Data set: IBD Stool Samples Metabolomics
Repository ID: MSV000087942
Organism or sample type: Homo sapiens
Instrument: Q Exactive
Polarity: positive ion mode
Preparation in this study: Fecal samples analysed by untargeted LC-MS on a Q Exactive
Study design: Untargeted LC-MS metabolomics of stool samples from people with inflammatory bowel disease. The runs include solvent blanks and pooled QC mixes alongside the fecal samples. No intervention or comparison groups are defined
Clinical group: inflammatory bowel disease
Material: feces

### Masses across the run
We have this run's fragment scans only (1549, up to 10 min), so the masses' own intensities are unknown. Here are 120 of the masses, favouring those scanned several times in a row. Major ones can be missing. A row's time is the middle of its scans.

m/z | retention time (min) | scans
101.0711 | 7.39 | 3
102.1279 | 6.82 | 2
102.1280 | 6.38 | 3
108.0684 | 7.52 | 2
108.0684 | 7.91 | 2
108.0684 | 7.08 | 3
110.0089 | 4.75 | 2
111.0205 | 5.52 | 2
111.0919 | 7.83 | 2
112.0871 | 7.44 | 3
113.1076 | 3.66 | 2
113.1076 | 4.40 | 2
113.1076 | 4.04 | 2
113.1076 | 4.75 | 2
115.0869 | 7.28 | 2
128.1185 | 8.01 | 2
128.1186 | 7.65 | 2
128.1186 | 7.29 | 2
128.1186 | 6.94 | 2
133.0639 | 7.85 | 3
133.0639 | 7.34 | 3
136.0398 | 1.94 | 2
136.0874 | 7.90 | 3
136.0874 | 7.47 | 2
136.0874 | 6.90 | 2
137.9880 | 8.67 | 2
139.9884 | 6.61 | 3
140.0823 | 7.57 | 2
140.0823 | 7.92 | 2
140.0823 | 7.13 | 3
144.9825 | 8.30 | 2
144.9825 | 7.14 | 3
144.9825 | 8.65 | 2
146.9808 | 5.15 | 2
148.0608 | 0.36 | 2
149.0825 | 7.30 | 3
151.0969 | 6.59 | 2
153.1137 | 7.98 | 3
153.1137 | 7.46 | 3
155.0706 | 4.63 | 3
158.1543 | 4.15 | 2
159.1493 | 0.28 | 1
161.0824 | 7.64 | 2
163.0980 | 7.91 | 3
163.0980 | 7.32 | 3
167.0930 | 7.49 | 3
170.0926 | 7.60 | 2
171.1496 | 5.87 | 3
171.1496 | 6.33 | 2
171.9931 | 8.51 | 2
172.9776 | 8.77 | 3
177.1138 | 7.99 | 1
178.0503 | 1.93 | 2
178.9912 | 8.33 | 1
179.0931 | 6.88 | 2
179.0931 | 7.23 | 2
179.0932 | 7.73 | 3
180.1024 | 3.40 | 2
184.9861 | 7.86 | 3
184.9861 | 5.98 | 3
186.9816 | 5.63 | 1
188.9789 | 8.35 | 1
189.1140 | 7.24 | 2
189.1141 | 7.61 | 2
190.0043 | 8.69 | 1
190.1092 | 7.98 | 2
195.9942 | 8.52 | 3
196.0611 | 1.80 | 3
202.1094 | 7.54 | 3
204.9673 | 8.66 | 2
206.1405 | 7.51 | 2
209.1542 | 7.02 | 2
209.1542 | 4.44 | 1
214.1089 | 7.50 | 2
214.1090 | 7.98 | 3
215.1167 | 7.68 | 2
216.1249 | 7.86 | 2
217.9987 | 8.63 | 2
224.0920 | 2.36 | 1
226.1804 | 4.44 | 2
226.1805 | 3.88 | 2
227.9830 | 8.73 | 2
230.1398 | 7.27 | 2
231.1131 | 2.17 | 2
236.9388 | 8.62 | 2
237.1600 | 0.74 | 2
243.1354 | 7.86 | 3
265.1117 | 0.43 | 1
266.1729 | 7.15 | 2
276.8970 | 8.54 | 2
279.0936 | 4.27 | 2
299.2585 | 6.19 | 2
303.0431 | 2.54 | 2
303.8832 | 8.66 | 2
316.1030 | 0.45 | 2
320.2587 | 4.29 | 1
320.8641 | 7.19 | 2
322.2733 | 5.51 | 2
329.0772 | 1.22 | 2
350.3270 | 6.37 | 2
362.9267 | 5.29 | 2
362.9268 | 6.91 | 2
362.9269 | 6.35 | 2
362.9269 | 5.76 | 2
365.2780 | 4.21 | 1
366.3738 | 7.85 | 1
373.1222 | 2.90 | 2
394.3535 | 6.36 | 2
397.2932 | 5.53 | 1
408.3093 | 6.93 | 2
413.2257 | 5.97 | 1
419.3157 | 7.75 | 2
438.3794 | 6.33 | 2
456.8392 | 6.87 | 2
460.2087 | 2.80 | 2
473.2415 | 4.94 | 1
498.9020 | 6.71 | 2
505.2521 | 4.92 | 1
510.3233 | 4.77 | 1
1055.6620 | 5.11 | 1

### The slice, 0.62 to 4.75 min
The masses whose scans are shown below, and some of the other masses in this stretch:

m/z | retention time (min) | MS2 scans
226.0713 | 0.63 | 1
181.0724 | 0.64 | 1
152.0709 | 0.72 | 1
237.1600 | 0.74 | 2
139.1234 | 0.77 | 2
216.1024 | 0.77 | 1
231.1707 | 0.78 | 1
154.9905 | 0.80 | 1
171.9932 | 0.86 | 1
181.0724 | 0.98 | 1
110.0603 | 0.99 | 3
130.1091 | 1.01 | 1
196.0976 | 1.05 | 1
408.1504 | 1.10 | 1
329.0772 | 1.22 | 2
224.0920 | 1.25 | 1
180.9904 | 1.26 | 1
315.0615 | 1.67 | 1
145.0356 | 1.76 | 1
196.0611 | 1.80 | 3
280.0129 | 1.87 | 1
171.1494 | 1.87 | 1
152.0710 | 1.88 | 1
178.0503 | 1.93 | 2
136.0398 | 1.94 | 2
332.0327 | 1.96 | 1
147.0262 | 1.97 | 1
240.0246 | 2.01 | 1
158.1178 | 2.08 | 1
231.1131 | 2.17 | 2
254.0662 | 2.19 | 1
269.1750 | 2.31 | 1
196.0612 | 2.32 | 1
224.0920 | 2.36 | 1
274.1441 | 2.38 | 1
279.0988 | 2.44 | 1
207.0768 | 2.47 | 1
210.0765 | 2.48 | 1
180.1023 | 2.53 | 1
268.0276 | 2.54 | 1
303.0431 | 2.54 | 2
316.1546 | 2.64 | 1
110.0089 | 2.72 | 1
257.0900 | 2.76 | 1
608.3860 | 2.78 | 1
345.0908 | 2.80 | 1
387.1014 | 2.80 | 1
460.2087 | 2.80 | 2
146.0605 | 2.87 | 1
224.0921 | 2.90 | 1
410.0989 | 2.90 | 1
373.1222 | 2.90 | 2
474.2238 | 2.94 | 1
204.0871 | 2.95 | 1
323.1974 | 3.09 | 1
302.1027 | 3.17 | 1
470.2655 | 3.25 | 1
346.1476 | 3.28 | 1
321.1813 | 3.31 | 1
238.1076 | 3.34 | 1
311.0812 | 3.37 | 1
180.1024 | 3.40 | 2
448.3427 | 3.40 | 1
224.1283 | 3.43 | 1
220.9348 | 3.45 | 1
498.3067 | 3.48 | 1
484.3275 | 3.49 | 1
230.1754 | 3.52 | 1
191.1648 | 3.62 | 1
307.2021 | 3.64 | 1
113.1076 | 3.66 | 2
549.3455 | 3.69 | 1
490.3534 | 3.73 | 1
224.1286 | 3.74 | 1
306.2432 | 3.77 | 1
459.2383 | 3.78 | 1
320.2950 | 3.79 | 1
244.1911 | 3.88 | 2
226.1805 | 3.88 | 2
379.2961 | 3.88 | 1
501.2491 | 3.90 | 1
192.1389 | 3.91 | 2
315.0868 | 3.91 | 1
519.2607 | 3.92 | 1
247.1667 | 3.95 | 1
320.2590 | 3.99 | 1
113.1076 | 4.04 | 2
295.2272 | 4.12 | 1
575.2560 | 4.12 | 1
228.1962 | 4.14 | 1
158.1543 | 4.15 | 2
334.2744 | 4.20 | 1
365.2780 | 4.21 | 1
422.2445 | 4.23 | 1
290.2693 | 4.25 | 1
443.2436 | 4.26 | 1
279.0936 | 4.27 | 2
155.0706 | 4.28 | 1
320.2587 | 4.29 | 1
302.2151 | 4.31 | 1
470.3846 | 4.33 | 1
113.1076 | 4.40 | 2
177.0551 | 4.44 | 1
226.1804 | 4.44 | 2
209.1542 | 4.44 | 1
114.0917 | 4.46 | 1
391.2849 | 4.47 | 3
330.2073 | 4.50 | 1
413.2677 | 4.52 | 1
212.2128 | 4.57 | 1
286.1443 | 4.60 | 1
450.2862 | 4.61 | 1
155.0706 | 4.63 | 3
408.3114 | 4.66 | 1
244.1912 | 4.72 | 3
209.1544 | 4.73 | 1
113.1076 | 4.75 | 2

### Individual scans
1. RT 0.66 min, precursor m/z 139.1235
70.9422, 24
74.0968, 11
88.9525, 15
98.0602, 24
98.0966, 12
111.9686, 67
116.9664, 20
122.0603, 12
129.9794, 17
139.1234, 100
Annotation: Tentative composition C8H15N2+. The call may need more than this one scan. Some main peaks are unassigned, so the spectrum may be mixed.

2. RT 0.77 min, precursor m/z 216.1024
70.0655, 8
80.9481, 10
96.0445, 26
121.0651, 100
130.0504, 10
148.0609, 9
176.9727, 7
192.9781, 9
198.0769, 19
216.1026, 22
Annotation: Composition C13H14NO2+; not identified further. A better scan would help confirm this.
Assigned peaks:
  216.1026 precursor
  121.0651 C8H9O+ loss of C5H5NO
  96.0445 C5H6NO+ loss of C8H8O
  70.0655 C4H8N+ loss of C9H6O2

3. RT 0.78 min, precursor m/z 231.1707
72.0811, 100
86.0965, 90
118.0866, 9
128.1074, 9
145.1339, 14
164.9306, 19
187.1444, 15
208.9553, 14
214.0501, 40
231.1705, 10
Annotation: Tentatively ValylIsoleucine, CCC(C)C(NC(=O)C(N)C(C)C)C(=O)O or a related isomer (C11H22N2O3, [M+H]+).
Assigned peaks:
  231.1705 precursor
  187.1444 C9H19N2O2+ loss of C2H4O
  145.1339 C7H17N2O+ loss of C4H6O2
  128.1074 C7H14NO+ loss of C4H9NO2
  118.0866 C5H12NO2+ loss of C6H11NO
  86.0965 C5H12N+ loss of C6H11NO3
  72.0811 C4H10N+ loss of C7H13NO3

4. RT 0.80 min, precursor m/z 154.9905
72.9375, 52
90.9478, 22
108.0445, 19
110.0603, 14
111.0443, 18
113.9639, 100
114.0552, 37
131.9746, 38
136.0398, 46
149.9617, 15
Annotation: Reads as iron adduct ion (FeC4H7N2O+).

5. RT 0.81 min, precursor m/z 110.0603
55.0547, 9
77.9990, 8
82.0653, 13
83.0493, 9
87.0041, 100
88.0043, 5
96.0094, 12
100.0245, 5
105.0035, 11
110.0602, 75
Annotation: Tentative composition C6H8NO+. A better scan would help confirm this. Some main peaks are unassigned, so the spectrum may be mixed.

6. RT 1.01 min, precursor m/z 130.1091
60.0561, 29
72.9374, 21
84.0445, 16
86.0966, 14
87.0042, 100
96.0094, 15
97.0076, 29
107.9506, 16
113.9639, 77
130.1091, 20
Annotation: C4H12N5+; most likely C4H11N5 as [M+H]+. No structure assigned. Some main peaks are unassigned, so the spectrum may be mixed.

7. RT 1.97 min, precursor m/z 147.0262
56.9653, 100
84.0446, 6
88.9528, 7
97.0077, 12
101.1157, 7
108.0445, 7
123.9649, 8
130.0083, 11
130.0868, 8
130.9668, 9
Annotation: Unassigned.

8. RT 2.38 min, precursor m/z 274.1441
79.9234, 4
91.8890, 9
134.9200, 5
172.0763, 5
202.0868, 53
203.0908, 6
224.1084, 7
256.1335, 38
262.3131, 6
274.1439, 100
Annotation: C16H20NO3+; most likely C16H19NO3 as [M+H]+. No structure assigned.
Possible structures (probability):
  0.08 Edulinine, COc1c(CC(O)C(C)(C)O)c(=O)n(C)c2ccccc12 as [M+H-H2O]+
  0.07 Orijanone, COc1c(CC(=O)C(C)C)c(=O)n(C)c2ccccc12 as [M+H]+
  0.04 COc1c2c(nc3c(C)cccc13)OC(C(C)(C)O)C2 as [M+H]+ (in silico)
  0.04 COc1c(CC2OC2(C)C)c(=O)n(C)c2ccccc12 as [M+H]+
  0.77 other
Assigned peaks:
  274.1439 precursor
  256.1335 C16H18NO2+ loss of H2O
  224.1084 C15H14NO+
  202.0868 C12H12NO2+ loss of C4H8O
  172.0763 C11H10NO+ loss of C5H10O2

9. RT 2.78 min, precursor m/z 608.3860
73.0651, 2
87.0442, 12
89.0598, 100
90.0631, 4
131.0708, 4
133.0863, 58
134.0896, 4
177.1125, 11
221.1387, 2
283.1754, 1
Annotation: Level 3: C26H54O14 | [M+NH4]+ | HO-PEG13-OH or isomer | OCCOCCOCCOCCOCCOCCOCCOCCOCCOCCOCCOCCOCCO.
Assigned peaks:
  221.1387 C10H21O5+
  177.1125 C8H17O4+
  133.0863 C6H13O3+
  89.0598 C4H9O2+
  87.0442 C4H7O2+
  73.0651 C4H9O+

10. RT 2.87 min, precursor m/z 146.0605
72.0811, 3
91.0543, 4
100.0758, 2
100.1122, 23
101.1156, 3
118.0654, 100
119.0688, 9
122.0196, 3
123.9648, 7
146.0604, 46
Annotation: Composition C9H8NO+; not identified further. Class: Indoles and derivatives.
Assigned peaks:
  146.0604 precursor
  118.0654 C8H8N+ loss of CO

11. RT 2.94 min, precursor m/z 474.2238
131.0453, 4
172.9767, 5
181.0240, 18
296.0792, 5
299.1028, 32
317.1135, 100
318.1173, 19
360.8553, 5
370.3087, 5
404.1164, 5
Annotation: Tentative composition C24H32N3O7+.
Assigned peaks:
  317.1135 C16H17N2O5+ loss of C8H15NO2
  299.1028 C16H15N2O4+ loss of C8H17NO3
  181.0240 C7H5N2O4+
  131.0453 C4H7N2O3+

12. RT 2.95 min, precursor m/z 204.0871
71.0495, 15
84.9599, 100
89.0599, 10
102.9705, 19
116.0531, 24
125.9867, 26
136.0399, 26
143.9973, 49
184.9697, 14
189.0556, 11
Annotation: Fragments with one fitting formula: 89.0599 C4H9O2+, 71.0495 C4H7O+.

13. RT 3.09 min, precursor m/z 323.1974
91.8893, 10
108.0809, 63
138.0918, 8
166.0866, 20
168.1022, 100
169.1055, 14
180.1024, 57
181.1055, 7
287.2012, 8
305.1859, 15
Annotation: Tentative composition C17H27N2O4+.
Assigned peaks:
  305.1859 C17H25N2O3+ loss of H2O
  180.1024 C10H14NO2+ loss of C7H13NO2
  168.1022 C9H14NO2+ loss of C8H13NO2
  166.0866 C9H12NO2+ loss of C8H15NO2
  138.0918 C8H12NO+ loss of C9H15NO3
  108.0809 C7H10N+

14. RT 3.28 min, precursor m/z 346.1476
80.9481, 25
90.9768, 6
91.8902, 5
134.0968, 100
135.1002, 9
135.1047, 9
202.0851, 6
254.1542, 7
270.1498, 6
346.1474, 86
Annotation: Formula candidates: C19H24NO3S+, score 0.40. Fragments with one fitting formula: 134.0968 C9H12N+.

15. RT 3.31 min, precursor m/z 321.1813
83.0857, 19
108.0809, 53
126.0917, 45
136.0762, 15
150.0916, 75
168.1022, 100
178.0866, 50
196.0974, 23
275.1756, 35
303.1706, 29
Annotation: C17H25N2O4+; most likely C17H24N2O4 as [M+H]+. No structure assigned.
Assigned peaks:
  303.1706 C17H23N2O3+ loss of H2O
  275.1756 C16H23N2O2+ loss of CH2O2
  196.0974 C10H14NO3+ loss of C7H11NO
  178.0866 C10H12NO2+ loss of C7H13NO2
  168.1022 C9H14NO2+ loss of C8H11NO2
  150.0916 C9H12NO+ loss of C8H13NO3
  136.0762 C8H10NO+ loss of C9H15NO3
  126.0917 C7H12NO+ loss of C10H13NO3
  108.0809 C7H10N+
  83.0857 C6H11+

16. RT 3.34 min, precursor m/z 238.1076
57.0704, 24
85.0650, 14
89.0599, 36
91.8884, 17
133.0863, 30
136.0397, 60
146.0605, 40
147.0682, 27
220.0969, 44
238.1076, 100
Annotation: C12H16NO4+; most likely C12H15NO4 as [M+H]+. No structure assigned.
Possible structures for C12H15NO4 [M+H]+ (probability):
  0.06 2-hydroxy-5-(pentanoylamino)benzoic acid, CCCCC(=O)Nc1ccc(O)c(C(=O)O)c1 (in silico)
  0.04 2-hydroxy-5-(3-methylbutanoylamino)benzoic acid, CC(C)CC(=O)Nc1ccc(O)c(C(=O)O)c1
  0.90 other
Assigned peaks:
  238.1076 precursor
  220.0969 C12H14NO3+ loss of H2O
  147.0682 C9H9NO+•
  146.0605 C9H8NO+ loss of C3H8O3
  136.0397 C7H6NO2+ loss of C5H10O2
  133.0863 C6H13O3+ loss of C6H3NO
  89.0599 C4H9O2+ loss of C8H7NO2
  85.0650 C5H9O+ loss of C7H7NO3
  57.0704 C4H9+ loss of C8H7NO4

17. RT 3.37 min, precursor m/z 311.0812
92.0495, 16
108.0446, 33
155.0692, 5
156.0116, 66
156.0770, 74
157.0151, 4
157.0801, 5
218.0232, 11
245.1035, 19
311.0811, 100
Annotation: Putatively Sulfadimethoxine (C12H14N4O4S, [M+H]+): COc1cc(NS(=O)(=O)c2ccc(N)cc2)nc(OC)n1 Could also be Sulfadoxine (COc1ncnc(NS(=O)(=O)c2ccc(N)cc2)c1OC).
Assigned peaks:
  311.0811 precursor
  245.1035 C12H13N4O2+ loss of H2O2S
  218.0232 C6H8N3O4S+ loss of C6H7N
  156.0770 C6H10N3O2+ loss of C6H5NO2S
  156.0116 C6H6NO2S+ loss of C6H9N3O2
  108.0446 C6H6NO+
  92.0495 C6H6N+

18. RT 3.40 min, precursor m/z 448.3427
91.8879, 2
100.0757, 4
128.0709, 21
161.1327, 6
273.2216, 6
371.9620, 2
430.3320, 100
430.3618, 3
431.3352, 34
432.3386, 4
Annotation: Composition C27H46NO4+; not identified further. Class: Steroids and steroid derivatives.
Assigned peaks:
  430.3320 C27H44NO3+ loss of H2O
  273.2216 C19H29O+ loss of C8H17NO3
  161.1327 C12H17+
  128.0709 C6H10NO2+
  100.0757 C5H10NO+

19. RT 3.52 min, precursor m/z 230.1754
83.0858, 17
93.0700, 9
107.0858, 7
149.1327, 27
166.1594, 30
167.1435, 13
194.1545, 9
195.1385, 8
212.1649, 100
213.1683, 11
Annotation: C12H24NO3+; most likely C12H23NO3 as [M+H]+. No structure assigned.
Possible structures for C12H23NO3 [M+H]+ (probability):
  0.21 12-amino-12-oxododecanoic acid, NC(=O)CCCCCCCCCCC(=O)O (in silico)
  0.79 other
Assigned peaks:
  212.1649 C12H22NO2+ loss of H2O
  195.1385 C12H19O2+ loss of H2O + NH3
  194.1545 C12H20NO+ loss of 2 H2O
  167.1435 C11H19O+ loss of CH5NO2
  166.1594 C11H20N+ loss of CH2O2 + H2O
  149.1327 C11H17+
  107.0858 C8H11+
  93.0700 C7H9+
  83.0858 C6H11+ loss of C6H13NO3

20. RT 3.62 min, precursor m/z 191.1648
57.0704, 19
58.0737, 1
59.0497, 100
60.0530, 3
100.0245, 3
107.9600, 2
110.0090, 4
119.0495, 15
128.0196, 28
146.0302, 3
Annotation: C10H23O3+; most likely C10H22O3 as [M+H]+. No structure assigned.
Possible structures for C10H22O3 [M+H]+ (probability):
  0.27 1-(1-butoxypropan-2-yloxy)propan-2-ol, CCCCOCC(C)OCC(C)O
  0.05 2-(2-butoxypropoxy)propan-1-ol, CCCCOC(C)COC(C)CO
  0.03 3-(3-butoxypropoxy)propan-1-ol, CCCCOCCCOCCCO (in silico)
  0.03 1-(2-butoxypropoxy)propan-2-ol, CCCCOC(C)COCC(C)O
  0.62 other
Assigned peaks:
  59.0497 C3H7O+ loss of C7H16O2
  57.0704 C4H9+ loss of C6H14O3

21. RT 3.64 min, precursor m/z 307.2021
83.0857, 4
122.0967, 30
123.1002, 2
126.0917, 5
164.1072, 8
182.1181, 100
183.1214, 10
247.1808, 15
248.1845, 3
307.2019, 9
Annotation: Tentative composition C17H27N2O3+.
Assigned peaks:
  307.2019 precursor
  247.1808 C15H23N2O+ loss of C2H4O2
  182.1181 C10H16NO2+ loss of C7H11NO
  164.1072 C10H14NO+ loss of C7H13NO2
  126.0917 C7H12NO+ loss of C10H15NO2
  122.0967 C8H12N+ loss of C9H15NO3

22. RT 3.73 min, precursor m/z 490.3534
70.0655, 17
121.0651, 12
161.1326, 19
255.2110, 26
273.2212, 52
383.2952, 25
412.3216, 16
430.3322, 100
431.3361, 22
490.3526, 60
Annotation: C29H48NO5+; most likely C29H47NO5 as [M+H]+. No structure assigned.
Possible structures for C29H47NO5 [M+H]+ (probability):
  0.15 CC(=O)OC1CC(CO)CNC12OC1CC3C4CCC5CC(O)CCC5(C)C4CCC3(C)C1C2C (in silico)
  0.03 CC(=O)OC1CCC2(C)C(CCC3C2CCC2(C)C3CC3OC4(NCC(CO)CC4O)C(C)C32)C1 (in silico)
  0.82 other
Assigned peaks:
  490.3526 precursor
  430.3322 C27H44NO3+ loss of C2H4O2
  412.3216 C27H42NO2+ loss of C2H6O3
  383.2952 C26H39O2+ loss of C3H9NO3
  273.2212 C19H29O+
  255.2110 C19H27+
  161.1326 C12H17+
  121.0651 C8H9O+
  70.0655 C4H8N+

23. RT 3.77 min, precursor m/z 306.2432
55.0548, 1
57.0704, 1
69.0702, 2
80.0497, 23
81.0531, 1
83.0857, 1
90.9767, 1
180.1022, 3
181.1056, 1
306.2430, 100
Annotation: Composition C19H32NO2+; not identified further.
Assigned peaks:
  306.2430 precursor
  180.1022 C10H14NO2+ loss of C9H18
  83.0857 C6H11+
  80.0497 C5H6N+
  69.0702 C5H9+

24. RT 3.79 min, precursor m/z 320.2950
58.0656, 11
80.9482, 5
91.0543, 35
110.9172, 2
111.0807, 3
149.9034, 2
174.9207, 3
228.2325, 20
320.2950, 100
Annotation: C21H38NO+; most likely C21H38NO as [M]+. No structure assigned.
Possible structures for C21H38NO [M]+ (probability):
  0.48 benzyl-(12-hydroxydodecyl)-dimethylazanium, C[N+](C)(CCCCCCCCCCCCO)Cc1ccccc1
  0.12 benzyl-(2-hydroxydodecyl)-dimethylazanium, CCCCCCCCCCC(O)C[N+](C)(C)Cc1ccccc1
  0.10 benzyl-(11-hydroxydodecyl)-dimethylazanium, CC(O)CCCCCCCCCC[N+](C)(C)Cc1ccccc1
  0.30 other
Assigned peaks:
  320.2950 precursor
  228.2325 C14H30NO+ loss of C7H8
  111.0807 C7H11O+
  91.0543 C7H7+
  58.0656 C3H8N+

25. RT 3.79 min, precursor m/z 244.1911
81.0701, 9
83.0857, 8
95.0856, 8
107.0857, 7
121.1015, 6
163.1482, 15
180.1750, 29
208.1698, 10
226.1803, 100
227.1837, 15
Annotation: C13H26NO3+; most likely C13H25NO3 as [M+H]+. No structure assigned. Class: Fatty Acyls.
Possible structures for C13H25NO3 [M+H]+ (probability):
  0.21 13-amino-13-oxotridecanoic acid, NC(=O)CCCCCCCCCCCC(=O)O (in silico)
  0.79 other
Assigned peaks:
  226.1803 C13H24NO2+ loss of H2O
  208.1698 C13H22NO+ loss of 2 H2O
  180.1750 C12H22N+ loss of CH2O2 + H2O
  163.1482 C12H19+
  121.1015 C9H13+
  107.0857 C8H11+
  95.0856 C7H11+ loss of C6H15NO3
  83.0857 C6H11+ loss of C7H15NO3
  81.0701 C6H9+ loss of C7H17NO3

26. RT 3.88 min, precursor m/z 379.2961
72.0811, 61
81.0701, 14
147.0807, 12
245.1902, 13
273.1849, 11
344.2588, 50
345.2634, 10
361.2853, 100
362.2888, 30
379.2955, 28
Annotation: C22H39N2O3+; most likely C22H38N2O3 as [M+H]+. No structure assigned.
Assigned peaks:
  379.2955 precursor
  361.2853 C22H37N2O2+ loss of H2O
  344.2588 C22H34NO2+ loss of H2O + NH3
  245.1902 C17H25O+ loss of C5H14N2O2
  147.0807 C10H11O+
  81.0701 C6H9+
  72.0811 C4H10N+

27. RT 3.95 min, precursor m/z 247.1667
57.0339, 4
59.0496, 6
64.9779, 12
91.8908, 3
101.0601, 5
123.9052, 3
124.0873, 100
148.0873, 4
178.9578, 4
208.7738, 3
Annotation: Composition C12H19N6+; not identified further.
Assigned peaks:
  148.0873 C8H10N3+ loss of C4H9N3
  124.0873 C6H10N3+ loss of C6H9N3

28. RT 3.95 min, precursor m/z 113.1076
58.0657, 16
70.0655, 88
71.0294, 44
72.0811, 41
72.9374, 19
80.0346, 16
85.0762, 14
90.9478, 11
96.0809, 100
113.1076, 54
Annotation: Composition C6H13N2+; not identified further.
Assigned peaks:
  113.1076 precursor
  96.0809 C6H10N+ loss of NH3
  85.0762 C4H9N2+ loss of C2H4
  72.0811 C4H10N+ loss of C2H3N
  70.0655 C4H8N+ loss of C2H5N
  58.0657 C3H8N+ loss of C3H5N

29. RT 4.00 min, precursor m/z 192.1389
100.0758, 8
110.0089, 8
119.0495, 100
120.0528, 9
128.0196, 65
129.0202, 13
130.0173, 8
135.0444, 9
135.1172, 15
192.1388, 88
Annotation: Composition C12H18NO+; not identified further.
Assigned peaks:
  192.1388 precursor
  135.1172 C10H15+ loss of C2H3NO
  119.0495 C8H7O+ loss of C4H11N
  100.0758 C5H10NO+ loss of C7H8

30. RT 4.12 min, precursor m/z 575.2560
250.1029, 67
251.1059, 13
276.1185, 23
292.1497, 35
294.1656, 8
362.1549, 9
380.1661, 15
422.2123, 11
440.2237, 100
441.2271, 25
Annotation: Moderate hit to para-Hydroxyatorvastatin, CC(C)c1c(C(=O)Nc2ccc(O)cc2)c(-c2ccccc2)c(-c2ccc(F)cc2)n1CCC(O)CC(O)CC(=O)O; C33H35FN2O6 as [M+H]+. The formula is firmer than the structure. Ambiguous: ortho-Hydroxyatorvastatin (CC(C)c1c(C(=O)Nc2ccccc2O)c(-c2ccccc2)c(-c2ccc(F)cc2)n1CCC(O)CC(O)CC(=O)O) fits too.
Assigned peaks:
  294.1656 C20H21FN+
  292.1497 C20H19FN+
  276.1185 C19H15FN+
  250.1029 C17H13FN+

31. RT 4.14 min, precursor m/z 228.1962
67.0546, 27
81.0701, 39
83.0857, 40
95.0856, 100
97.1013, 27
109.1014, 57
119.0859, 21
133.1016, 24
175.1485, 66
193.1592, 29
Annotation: Composition C13H26NO2+; not identified further. Class: Fatty Acyls.
Assigned peaks:
  193.1592 C13H21O+ loss of H2O + NH3
  175.1485 C13H19+ loss of 2 H2O + NH3
  133.1016 C10H13+
  119.0859 C9H11+
  109.1014 C8H13+ loss of C5H13NO2
  97.1013 C7H13+ loss of C6H13NO2
  95.0856 C7H11+ loss of C6H15NO2
  83.0857 C6H11+ loss of C7H15NO2
  81.0701 C6H9+ loss of C7H17NO2
  67.0546 C5H7+ loss of C8H19NO2

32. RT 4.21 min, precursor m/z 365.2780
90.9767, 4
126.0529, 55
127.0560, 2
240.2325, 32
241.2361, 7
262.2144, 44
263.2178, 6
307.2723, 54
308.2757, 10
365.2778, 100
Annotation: [M+Na]+ of C19H38N2O3: Lauramidopropyl betaine, CCCCCCCCCCCC(=O)NCCC[N+](C)(C)CC(=O)[O-], or an isomer much like it. Class: Carboxylic acids and derivatives.
Assigned peaks:
  365.2778 precursor
  307.2723 C17H36N2NaO+ loss of C2H2O2
  262.2144 C15H29NNaO+ loss of C4H9NO2
  240.2325 C15H30NO+ loss of C4H8NNaO2
  126.0529 C4H9NNaO2+

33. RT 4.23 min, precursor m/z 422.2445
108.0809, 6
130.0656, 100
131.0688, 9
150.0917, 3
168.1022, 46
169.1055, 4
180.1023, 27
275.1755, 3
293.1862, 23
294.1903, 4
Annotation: C25H32N3O3+; most likely C25H31N3O3 as [M+H]+. No structure assigned.
Assigned peaks:
  293.1862 C16H25N2O3+ loss of C9H7N
  180.1023 C10H14NO2+
  168.1022 C9H14NO2+
  130.0656 C9H8N+
  108.0809 C7H10N+

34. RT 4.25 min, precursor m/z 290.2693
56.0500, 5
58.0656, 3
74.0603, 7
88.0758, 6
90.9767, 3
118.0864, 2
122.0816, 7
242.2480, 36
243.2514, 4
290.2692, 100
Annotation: Composition C16H36NO3+; not identified further.
Assigned peaks:
  290.2692 precursor
  242.2480 C15H32NO+ loss of CH4O2
  122.0816 C4H12NO3+ loss of C12H24
  118.0864 C5H12NO2+ loss of C11H24O
  88.0758 C4H10NO+
  74.0603 C3H8NO+
  58.0656 C3H8N+
  56.0500 C3H6N+

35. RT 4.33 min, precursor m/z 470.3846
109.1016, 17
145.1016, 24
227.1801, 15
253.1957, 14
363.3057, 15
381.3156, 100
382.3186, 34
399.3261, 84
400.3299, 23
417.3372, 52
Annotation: C27H52NO5+; most likely C27H48O5 as [M+NH4]+. No structure assigned. Class: Steroids and steroid derivatives.
Possible structures for C27H48O5 [M+NH4]+ (probability):
  0.14 5beta-Bufol, CC(CCCC(C)(O)CO)C1CCC2C3C(O)CC4CC(O)CCC4(C)C3CC(O)C12C
  0.08 5b-Cholestane-3a,7a,12a,24,25-pentol, CC(CCC(O)C(C)(C)O)C1CCC2C3C(O)CC4CC(O)CCC4(C)C3CC(O)C12C
  0.05 5b-Cholestane-3a,7a,12a,23R,25-pentol, CC(CC(O)CC(C)(C)O)C1CCC2C3C(O)CC4CC(O)CCC4(C)C3CC(O)C12C
  0.04 5beta-cholestane-3alpha,7alpha,12alpha,24,26-pentol, CC(CO)C(O)CCC(C)C1CCC2C3C(O)CC4CC(O)CCC4(C)C3CC(O)C12C
  0.69 other
Assigned peaks:
  417.3372 C27H45O3+ loss of 2 H2O + NH3
  399.3261 C27H43O2+
  381.3156 C27H41O+
  253.1957 C19H25+
  227.1801 C17H23+
  145.1016 C11H13+
  109.1016 C8H13+

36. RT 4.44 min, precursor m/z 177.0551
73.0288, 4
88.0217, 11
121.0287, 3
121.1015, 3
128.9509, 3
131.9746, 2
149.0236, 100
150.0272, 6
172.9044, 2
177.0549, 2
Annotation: Composition C10H9O3+; not identified further. May be an in-source fragment.
Assigned peaks:
  177.0549 precursor
  149.0236 C8H5O3+ loss of C2H4

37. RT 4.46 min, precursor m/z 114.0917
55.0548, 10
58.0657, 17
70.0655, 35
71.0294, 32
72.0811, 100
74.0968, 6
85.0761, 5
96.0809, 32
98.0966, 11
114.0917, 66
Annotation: Composition C6H12NO+; not identified further.
Assigned peaks:
  114.0917 precursor
  96.0809 C6H10N+ loss of H2O
  72.0811 C4H10N+ loss of C2H2O
  70.0655 C4H8N+ loss of C2H4O
  58.0657 C3H8N+ loss of C3H4O
  55.0548 C4H7+ loss of C2H5NO

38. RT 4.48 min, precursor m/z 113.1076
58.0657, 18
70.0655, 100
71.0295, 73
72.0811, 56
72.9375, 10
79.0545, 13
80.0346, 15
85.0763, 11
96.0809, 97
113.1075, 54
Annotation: Composition C6H13N2+; not identified further.
Assigned peaks:
  113.1075 precursor
  96.0809 C6H10N+ loss of NH3
  85.0763 C4H9N2+ loss of C2H4
  72.0811 C4H10N+ loss of C2H3N
  70.0655 C4H8N+ loss of C2H5N
  58.0657 C3H8N+ loss of C3H5N

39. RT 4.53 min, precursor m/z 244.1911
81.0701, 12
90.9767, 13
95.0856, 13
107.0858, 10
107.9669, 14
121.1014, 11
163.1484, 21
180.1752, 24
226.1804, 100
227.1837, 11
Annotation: C13H26NO3+; most likely C13H25NO3 as [M+H]+. No structure assigned.
Possible structures for C13H25NO3 [M+H]+ (probability):
  0.21 13-amino-13-oxotridecanoic acid, NC(=O)CCCCCCCCCCCC(=O)O (in silico)
  0.79 other
Assigned peaks:
  226.1804 C13H24NO2+ loss of H2O
  180.1752 C12H22N+ loss of CH2O2 + H2O
  163.1484 C12H19+
  121.1014 C9H13+
  107.0858 C8H11+
  95.0856 C7H11+ loss of C6H15NO3
  81.0701 C6H9+ loss of C7H17NO3

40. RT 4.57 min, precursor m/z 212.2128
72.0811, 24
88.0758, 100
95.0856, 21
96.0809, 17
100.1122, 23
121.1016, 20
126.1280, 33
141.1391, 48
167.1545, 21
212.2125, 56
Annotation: Tentative composition C12H26N3+. This ion alone may not settle the call.

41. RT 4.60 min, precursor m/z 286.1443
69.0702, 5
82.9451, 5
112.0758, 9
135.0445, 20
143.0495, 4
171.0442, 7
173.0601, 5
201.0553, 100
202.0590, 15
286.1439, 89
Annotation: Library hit: Piperine; C17H19NO3; [M+H]+; c1(C=CC=CC(=O)N2CCCCC2)ccc2c(c1)OCO2.
Assigned peaks:
  286.1439 precursor
  201.0553 C12H9O3+ (*C(=O)C=CC=Cc1ccc2c(c1)OCO2)
  173.0601 C11H9O2+ (*C=CC=Cc1ccc2c(c1)OCO2)
  171.0442 C11H7O2+ loss of C6H13NO
  143.0495 C10H7O+ loss of C7H13NO2
  135.0445 C8H7O2+ loss of C9H13NO
  112.0758 C6H10NO+ (*C(=O)N1CCCCC1)
  69.0702 C5H9+

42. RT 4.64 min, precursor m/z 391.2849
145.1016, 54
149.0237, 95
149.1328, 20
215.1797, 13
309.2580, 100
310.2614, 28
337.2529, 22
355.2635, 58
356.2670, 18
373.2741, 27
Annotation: Putatively 12-Ketolithocholic acid (C24H38O4, [M+H]+): OC(=O)CCC(C)C1CCC2C3CCC4CC(O)CCC4(C)C3CC(=O)C12C.
Assigned peaks:
  373.2741 C24H37O3+ loss of H2O
  355.2635 C24H35O2+ loss of 2 H2O
  337.2529 C24H33O+ loss of 3 H2O
  309.2580 C23H33+
  215.1797 C16H23+ loss of C8H16O4
  149.1328 C11H17+
  145.1016 C11H13+

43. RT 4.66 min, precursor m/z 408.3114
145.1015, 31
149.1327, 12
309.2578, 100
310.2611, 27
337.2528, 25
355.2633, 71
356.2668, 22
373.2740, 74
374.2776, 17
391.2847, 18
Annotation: [M+NH4]+ of C24H38O4. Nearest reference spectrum 12-Ketolithocholic acid, CC(CCC(=O)O)C1CCC2C3CCC4CC(O)CCC4(C)C3CC(=O)C12C; the fit is partial, so an isomer is as likely.
Assigned peaks:
  391.2847 C24H39O4+ loss of NH3
  373.2740 C24H37O3+ loss of H2O + NH3
  355.2633 C24H35O2+ loss of 2 H2O + NH3
  337.2528 C24H33O+
  309.2578 C23H33+
  149.1327 C11H17+
  145.1015 C11H13+

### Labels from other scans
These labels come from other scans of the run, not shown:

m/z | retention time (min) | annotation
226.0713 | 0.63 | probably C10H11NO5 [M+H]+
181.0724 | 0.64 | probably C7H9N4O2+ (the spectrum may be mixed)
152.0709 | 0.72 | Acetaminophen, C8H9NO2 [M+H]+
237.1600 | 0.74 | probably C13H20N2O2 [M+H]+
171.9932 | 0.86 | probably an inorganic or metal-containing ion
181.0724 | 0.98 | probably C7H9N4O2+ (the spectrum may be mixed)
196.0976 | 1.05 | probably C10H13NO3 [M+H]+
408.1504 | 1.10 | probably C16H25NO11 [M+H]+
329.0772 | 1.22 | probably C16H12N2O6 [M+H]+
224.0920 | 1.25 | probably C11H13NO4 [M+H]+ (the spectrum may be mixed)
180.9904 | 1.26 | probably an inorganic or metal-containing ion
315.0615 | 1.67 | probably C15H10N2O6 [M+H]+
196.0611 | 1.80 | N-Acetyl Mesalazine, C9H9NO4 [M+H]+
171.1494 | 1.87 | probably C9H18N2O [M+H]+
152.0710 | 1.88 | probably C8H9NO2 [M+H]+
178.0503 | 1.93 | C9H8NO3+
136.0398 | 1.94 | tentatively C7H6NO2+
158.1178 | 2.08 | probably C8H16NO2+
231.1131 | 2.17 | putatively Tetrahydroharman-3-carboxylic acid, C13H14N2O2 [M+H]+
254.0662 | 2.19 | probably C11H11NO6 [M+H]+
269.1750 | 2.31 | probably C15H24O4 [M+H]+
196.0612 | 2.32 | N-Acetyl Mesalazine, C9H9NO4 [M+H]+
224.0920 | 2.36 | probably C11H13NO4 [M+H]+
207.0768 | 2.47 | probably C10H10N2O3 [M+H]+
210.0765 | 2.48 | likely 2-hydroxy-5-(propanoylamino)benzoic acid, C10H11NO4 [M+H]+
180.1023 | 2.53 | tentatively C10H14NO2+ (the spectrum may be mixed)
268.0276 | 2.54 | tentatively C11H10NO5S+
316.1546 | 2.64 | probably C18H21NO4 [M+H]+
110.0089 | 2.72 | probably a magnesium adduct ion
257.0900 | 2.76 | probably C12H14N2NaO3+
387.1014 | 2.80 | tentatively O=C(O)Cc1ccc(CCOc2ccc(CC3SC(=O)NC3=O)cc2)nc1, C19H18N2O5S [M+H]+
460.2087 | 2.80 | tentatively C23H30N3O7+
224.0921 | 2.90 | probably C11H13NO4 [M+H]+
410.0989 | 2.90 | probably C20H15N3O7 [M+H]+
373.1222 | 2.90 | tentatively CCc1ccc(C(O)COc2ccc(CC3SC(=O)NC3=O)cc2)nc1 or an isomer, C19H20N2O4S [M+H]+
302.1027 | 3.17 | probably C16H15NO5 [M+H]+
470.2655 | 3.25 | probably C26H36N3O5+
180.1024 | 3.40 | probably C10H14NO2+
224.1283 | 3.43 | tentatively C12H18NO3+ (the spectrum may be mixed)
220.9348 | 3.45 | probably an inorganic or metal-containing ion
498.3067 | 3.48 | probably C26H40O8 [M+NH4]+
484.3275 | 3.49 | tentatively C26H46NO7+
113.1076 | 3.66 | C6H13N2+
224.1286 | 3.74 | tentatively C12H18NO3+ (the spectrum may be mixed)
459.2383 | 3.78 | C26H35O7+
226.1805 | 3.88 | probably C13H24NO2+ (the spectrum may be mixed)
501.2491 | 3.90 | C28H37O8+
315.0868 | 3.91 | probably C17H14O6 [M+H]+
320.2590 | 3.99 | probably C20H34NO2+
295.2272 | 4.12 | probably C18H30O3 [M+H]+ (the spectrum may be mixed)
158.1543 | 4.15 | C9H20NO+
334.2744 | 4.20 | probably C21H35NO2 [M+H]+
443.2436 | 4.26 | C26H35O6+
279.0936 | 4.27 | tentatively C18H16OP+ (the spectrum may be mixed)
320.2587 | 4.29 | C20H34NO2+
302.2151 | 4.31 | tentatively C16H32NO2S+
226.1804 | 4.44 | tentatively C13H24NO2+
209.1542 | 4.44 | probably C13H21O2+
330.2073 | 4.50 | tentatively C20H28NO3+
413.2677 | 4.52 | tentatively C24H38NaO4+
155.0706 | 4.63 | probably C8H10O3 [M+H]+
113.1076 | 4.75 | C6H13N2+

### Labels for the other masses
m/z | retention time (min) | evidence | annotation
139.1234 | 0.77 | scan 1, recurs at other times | tentatively C8H15N2+ (the spectrum may be mixed) (perhaps background, or a peak's tail)
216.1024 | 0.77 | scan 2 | probably C13H14NO2+
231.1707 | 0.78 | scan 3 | tentatively ValylIsoleucine or an isomer, C11H22N2O3 [M+H]+
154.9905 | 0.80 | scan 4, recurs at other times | probably an iron adduct ion (perhaps background, or a peak's tail)
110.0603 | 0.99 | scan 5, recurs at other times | tentatively C6H8NO+ (the spectrum may be mixed) (perhaps background, or a peak's tail)
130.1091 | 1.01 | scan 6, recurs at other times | probably C4H11N5 [M+H]+ (the spectrum may be mixed) (perhaps background, or a peak's tail)
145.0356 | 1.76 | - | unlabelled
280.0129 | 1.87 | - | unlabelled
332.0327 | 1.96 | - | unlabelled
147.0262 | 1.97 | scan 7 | unlabelled
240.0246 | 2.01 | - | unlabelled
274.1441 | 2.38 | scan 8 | probably C16H19NO3 [M+H]+
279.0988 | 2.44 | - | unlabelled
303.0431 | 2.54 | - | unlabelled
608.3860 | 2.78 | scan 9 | tentatively HO-PEG13-OH or an isomer, C26H54O14 [M+NH4]+, usually a lab contaminant
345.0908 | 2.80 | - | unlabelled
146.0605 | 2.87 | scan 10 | C9H8NO+
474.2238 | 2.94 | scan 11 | tentatively C24H32N3O7+
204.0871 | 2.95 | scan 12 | unlabelled
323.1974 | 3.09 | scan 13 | tentatively C17H27N2O4+
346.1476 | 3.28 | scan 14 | unlabelled
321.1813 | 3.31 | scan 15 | probably C17H24N2O4 [M+H]+
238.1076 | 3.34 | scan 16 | probably C12H15NO4 [M+H]+
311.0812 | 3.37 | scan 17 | putatively Sulfadimethoxine or an isomer, C12H14N4O4S [M+H]+, often an added standard
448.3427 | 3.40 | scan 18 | C27H46NO4+
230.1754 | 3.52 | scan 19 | probably C12H23NO3 [M+H]+
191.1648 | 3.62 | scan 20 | probably C10H22O3 [M+H]+
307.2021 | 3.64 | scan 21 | tentatively C17H27N2O3+
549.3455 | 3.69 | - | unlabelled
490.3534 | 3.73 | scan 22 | probably C29H47NO5 [M+H]+
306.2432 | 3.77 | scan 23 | C19H32NO2+
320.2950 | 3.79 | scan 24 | probably C21H38NO [M]+
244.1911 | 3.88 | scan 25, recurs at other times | probably C13H25NO3 [M+H]+ (perhaps background, or a peak's tail)
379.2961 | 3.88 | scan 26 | probably C22H38N2O3 [M+H]+
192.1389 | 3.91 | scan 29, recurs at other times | C12H18NO+ (perhaps background, or a peak's tail)
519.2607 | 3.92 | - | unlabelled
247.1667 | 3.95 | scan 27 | C12H19N6+
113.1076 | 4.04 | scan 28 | C6H13N2+
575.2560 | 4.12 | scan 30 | tentatively para-Hydroxyatorvastatin or an isomer, C33H35FN2O6 [M+H]+
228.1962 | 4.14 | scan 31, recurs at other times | C13H26NO2+ (perhaps background, or a peak's tail)
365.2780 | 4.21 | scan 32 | Lauramidopropyl betaine or an isomer, C19H38N2O3 [M+Na]+, usually a lab contaminant
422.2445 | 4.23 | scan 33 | probably C25H31N3O3 [M+H]+
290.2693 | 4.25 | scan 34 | C16H36NO3+
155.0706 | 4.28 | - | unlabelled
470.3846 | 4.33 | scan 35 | probably C27H48O5 [M+NH4]+
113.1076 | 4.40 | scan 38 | C6H13N2+
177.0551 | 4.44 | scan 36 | probably C10H9O3+
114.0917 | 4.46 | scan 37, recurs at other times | C6H12NO+ (perhaps background, or a peak's tail)
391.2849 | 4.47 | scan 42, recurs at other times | putatively 12-Ketolithocholic acid, C24H38O4 [M+H]+ (perhaps background, or a peak's tail)
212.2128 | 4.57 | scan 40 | tentatively C12H26N3+
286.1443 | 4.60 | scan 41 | putatively Piperine, C17H19NO3 [M+H]+
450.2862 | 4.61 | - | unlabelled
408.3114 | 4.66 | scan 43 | tentatively 12-Ketolithocholic acid or an isomer, C24H38O4 [M+NH4]+
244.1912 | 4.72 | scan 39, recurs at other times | probably C13H25NO3 [M+H]+ (perhaps background, or a peak's tail)
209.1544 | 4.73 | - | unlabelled